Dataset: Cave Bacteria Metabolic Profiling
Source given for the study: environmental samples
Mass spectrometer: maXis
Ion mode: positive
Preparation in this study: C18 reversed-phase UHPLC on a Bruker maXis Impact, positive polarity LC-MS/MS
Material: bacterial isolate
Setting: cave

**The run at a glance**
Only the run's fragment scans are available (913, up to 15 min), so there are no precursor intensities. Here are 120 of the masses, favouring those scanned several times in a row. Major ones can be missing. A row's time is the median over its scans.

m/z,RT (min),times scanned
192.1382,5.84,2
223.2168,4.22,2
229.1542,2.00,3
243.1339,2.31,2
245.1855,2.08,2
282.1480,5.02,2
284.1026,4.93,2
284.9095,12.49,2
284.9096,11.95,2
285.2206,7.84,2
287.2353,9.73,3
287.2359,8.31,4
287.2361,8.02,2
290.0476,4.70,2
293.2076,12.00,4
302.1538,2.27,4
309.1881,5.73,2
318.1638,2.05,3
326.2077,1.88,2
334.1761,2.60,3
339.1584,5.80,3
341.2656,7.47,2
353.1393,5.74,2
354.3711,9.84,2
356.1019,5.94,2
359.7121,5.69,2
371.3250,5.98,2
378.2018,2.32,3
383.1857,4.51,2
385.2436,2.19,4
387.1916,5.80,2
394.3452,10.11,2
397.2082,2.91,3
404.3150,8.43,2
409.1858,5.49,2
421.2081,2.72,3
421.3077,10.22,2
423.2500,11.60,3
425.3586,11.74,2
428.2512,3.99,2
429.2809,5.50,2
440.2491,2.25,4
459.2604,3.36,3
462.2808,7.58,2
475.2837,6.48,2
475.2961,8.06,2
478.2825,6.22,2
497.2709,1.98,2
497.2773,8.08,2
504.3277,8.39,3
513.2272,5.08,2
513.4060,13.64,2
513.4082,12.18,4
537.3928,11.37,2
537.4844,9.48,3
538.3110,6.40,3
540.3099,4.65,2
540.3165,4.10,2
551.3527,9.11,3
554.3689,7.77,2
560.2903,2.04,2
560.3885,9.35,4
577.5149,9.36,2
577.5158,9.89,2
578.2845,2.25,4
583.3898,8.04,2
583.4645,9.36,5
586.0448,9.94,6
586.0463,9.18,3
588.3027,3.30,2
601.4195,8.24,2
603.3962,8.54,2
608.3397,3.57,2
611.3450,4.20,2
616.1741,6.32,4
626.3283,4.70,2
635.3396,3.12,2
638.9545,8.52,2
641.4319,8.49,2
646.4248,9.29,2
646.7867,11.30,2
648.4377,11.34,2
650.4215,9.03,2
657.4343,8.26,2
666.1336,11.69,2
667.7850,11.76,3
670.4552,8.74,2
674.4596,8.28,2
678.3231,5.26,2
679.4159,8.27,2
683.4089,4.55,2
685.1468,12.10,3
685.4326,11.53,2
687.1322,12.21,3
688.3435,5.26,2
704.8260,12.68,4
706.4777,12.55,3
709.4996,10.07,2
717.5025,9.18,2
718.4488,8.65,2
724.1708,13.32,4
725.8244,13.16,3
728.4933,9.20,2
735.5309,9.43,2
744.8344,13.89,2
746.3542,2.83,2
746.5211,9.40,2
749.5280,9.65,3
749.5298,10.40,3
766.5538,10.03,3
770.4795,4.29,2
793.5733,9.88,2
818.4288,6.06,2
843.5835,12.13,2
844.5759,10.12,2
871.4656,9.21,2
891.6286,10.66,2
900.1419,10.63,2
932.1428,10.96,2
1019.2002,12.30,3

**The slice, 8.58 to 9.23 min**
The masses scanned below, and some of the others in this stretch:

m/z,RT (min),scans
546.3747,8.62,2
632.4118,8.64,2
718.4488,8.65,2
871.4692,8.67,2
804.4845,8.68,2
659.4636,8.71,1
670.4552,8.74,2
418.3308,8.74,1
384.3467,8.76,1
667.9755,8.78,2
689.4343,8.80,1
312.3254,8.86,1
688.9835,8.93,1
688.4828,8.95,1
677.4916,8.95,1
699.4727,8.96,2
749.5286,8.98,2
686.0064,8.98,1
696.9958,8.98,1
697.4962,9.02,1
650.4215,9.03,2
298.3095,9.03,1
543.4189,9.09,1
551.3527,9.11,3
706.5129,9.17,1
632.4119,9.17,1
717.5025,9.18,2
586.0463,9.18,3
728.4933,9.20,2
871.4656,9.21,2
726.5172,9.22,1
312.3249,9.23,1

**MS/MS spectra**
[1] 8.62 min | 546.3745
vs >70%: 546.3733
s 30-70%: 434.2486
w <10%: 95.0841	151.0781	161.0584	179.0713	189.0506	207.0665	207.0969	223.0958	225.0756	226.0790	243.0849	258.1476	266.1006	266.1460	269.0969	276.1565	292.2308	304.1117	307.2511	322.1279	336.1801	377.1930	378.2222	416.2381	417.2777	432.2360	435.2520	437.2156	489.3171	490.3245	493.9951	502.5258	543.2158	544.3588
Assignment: Ranked ion formulas (unconfirmed): C27H52N3O8+ 0.11. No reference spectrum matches.

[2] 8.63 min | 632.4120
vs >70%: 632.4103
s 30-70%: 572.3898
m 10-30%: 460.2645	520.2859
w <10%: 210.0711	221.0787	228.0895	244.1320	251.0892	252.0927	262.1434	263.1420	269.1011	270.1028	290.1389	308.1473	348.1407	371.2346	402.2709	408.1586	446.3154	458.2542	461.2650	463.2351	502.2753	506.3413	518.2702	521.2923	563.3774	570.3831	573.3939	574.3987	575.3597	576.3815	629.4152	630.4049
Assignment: Precursor loses C2H4O2 to 572.3898. Fragment formulas: 576.3815 C31H55NNaO7+, 520.2859 C26H43NNaO8+, 460.2645 C24H39NNaO6+, 458.2542 C24H37NNaO6+, 408.1586 C18H27NNaO8+, 348.1407 C16H23NNaO6+. Tentative composition C34H59NNaO8+.

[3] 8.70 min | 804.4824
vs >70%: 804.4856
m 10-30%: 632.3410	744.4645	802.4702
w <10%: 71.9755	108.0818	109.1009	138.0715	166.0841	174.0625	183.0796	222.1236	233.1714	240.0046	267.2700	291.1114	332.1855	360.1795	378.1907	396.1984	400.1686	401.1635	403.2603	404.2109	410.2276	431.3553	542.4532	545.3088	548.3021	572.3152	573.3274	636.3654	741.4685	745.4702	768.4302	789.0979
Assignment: Precursor loses C2H4O2 to 744.4645. Small ions: 108.0818 C7H10N+. Formula: undetermined. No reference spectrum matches.

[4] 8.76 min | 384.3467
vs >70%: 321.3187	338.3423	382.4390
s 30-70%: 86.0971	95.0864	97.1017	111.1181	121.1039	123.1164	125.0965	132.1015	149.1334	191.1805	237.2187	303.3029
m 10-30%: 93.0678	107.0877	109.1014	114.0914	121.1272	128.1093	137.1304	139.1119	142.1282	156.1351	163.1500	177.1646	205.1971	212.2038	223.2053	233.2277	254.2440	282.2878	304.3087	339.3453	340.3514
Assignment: Fragment formulas: 338.3423 C22H44NO+, 321.3187 C22H41O+, 132.1015 C6H14NO2+. Ion C23H46NO3+, likely [M+H]+ of C23H45NO3; structure open.
Structure candidates for C23H45NO3 [M+H]+, most likely first: 23-amino-23-oxotricosanoic acid, NC(=O)CCCCCCCCCCCCCCCCCCCCCC(=O)O, p=19%; other, p=81%

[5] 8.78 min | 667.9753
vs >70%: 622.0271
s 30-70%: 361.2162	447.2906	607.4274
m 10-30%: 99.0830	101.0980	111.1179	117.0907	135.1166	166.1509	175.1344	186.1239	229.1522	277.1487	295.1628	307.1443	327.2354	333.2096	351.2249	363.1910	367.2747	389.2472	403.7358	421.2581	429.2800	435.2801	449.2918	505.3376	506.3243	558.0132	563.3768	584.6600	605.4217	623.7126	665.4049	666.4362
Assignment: Small ions: 111.1179 C8H15+, 101.0980 C6H13O+. Formula: undetermined. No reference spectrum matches.

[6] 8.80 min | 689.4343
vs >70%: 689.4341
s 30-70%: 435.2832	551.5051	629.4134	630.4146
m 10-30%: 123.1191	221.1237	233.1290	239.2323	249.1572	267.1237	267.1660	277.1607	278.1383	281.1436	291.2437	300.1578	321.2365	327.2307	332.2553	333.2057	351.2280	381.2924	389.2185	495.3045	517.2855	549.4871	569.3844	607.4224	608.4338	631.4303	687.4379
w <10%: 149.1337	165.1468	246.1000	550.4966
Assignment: Precursor loses C2H4O2 to 629.4134. Small ions: 149.1337 C11H17+. Formula: undetermined. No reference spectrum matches.

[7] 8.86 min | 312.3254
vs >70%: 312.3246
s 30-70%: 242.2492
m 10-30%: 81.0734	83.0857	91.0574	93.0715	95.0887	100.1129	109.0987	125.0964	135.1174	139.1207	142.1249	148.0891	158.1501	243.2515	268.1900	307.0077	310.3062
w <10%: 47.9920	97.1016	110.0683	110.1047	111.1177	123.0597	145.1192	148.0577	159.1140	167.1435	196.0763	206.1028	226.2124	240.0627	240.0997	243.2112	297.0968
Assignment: Tentative composition C20H42NO+. This spectrum alone may not be enough to confirm it.

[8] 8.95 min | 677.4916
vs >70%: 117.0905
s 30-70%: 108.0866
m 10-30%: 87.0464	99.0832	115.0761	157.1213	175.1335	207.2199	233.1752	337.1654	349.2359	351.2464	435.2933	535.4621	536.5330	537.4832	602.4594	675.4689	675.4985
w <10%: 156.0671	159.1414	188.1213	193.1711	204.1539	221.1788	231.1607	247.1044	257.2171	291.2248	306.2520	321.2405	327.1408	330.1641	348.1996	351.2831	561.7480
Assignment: Precursor loses C2H5NO2 to 602.4594. A weak lead: PE 31:1, C36H70NO8P, [M+H]+. What was isolated is the M+1 isotope of that ion.

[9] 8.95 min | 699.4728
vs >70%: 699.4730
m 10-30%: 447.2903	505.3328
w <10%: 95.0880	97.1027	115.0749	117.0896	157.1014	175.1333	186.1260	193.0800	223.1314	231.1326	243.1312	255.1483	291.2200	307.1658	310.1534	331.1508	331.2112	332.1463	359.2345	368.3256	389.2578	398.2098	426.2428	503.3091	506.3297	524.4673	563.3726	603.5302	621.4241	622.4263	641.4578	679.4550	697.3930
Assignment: Precursor loses C6H6 to 621.4241. Small ions: 97.1027 C7H13+. Formula: undetermined. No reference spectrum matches.

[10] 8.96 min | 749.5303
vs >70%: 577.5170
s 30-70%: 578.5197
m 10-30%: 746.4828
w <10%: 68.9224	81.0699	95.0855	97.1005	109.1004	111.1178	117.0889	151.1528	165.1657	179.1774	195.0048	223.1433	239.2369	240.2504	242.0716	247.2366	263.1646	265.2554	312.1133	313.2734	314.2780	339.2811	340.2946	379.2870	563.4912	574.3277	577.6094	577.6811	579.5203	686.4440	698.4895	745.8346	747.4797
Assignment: Fragments: 313.2734 C19H37O3+, 265.2554 C18H33O+, 239.2369 C16H31O+. Ion C40H78O10P+, likely [M+H]+ of C40H77O10P; structure open. Likely class: Glycerophospholipids.

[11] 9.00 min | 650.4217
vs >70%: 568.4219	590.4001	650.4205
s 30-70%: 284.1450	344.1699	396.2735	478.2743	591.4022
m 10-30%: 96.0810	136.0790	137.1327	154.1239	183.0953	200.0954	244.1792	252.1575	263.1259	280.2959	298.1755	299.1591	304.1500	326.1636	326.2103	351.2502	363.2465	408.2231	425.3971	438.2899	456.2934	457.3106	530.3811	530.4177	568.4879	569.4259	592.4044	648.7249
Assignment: Precursor loses C2H4O2 to 590.4001. Ion C34H61NNaO9+, likely [M+Na]+ of C34H61NO9; structure open. This scan alone may not settle the call.

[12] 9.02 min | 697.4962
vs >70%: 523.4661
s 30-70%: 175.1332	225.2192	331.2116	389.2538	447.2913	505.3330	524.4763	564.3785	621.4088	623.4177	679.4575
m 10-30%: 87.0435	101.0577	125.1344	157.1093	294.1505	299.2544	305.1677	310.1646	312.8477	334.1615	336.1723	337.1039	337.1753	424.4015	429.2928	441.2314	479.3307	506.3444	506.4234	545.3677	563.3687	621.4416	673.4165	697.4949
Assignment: Small ions: 125.1344 C9H17+, 87.0435 C4H7O2+. Formula: undetermined. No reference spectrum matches.

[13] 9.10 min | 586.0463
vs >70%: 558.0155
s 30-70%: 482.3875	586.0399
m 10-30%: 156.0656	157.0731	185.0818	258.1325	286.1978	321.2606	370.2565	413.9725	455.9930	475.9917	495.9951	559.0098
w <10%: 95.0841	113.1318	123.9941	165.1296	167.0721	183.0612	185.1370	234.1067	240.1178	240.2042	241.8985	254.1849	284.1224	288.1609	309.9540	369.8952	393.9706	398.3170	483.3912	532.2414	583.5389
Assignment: Precursor loses C2H4 to 558.0155. Small ions: 113.1318 C8H17+. Formula: undetermined. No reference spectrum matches.

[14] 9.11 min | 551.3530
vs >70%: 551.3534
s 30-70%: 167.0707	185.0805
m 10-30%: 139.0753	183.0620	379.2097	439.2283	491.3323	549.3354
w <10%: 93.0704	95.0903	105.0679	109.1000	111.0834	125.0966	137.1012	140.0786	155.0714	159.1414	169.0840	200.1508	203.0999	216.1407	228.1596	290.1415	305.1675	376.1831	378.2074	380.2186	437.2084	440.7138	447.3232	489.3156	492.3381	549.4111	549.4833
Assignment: Precursor loses C2H4O2 to 491.3323. Fragment formulas: 379.2097 C19H32NaO6+, 167.0707 C9H11O3+, 139.0753 C8H11O2+. Ion C29H52NaO8+, likely [M+Na]+ of C29H52O8; structure open.

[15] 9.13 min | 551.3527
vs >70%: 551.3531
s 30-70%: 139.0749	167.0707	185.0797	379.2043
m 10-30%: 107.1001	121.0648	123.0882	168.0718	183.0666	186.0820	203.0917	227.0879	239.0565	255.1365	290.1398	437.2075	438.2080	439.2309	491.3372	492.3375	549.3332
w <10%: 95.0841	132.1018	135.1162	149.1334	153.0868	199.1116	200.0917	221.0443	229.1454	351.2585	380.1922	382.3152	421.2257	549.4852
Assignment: Ion C29H52NaO8+, likely [M+Na]+ of C29H52O8; structure open. This scan alone may not settle the call.

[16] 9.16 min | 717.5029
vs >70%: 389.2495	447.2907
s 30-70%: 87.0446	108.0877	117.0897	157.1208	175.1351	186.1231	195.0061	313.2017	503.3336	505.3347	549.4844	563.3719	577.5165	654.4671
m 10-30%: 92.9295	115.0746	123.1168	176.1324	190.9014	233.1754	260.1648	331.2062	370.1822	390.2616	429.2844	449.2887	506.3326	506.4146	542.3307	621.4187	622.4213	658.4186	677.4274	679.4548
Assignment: Tentative composition C39H74O9P+. This scan alone may not settle the call.
Structure candidates for C39H73O9P [M+H]+, most likely first: CCCCCCC=CCCCCCCCCCC(=O)OC(COC(=O)CCCCCCCC=CCCCCCC)COP(=O)(O)OCCO, p=13%; Phosphatidyl ethanol, CCCCCCC=CCCCCCCCC(=O)OC(COC(=O)CCCCCCCC=CCCCCCCCC)COP(=O)(O)OCCO, p=8%; other, p=79%

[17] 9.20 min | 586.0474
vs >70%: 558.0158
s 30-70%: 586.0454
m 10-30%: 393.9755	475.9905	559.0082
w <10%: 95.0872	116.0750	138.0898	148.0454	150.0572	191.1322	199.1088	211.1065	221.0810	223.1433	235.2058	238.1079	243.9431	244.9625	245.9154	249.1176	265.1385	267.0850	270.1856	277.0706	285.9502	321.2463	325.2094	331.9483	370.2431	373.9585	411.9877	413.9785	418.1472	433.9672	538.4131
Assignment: Precursor loses C2H4 to 558.0158. Small ions: 95.0872 C7H11+. Formula: undetermined. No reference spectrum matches.

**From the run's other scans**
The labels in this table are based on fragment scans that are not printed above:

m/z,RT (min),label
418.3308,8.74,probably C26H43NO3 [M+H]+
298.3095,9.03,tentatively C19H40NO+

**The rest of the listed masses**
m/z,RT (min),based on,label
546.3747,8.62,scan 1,unlabelled
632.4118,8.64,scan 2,tentatively C34H59NNaO8+
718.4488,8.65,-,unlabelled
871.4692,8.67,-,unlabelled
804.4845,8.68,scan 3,unlabelled
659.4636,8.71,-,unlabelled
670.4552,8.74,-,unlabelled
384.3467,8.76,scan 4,probably C23H45NO3 [M+H]+
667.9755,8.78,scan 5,unlabelled
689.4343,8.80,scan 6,unlabelled
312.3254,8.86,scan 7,tentatively C20H42NO+
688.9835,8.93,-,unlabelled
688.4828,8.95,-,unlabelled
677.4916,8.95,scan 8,perhaps an isotope peak of C36H71NO8P+
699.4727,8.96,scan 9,unlabelled
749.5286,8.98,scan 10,probably C40H77O10P [M+H]+
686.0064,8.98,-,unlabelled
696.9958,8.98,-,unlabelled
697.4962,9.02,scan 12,unlabelled
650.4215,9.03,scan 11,probably C34H61NO9 [M+Na]+
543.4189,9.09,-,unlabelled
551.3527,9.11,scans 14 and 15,probably C29H52O8 [M+Na]+
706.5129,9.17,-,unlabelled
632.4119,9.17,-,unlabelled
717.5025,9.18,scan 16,tentatively C39H74O9P+
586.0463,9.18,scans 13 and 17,unlabelled
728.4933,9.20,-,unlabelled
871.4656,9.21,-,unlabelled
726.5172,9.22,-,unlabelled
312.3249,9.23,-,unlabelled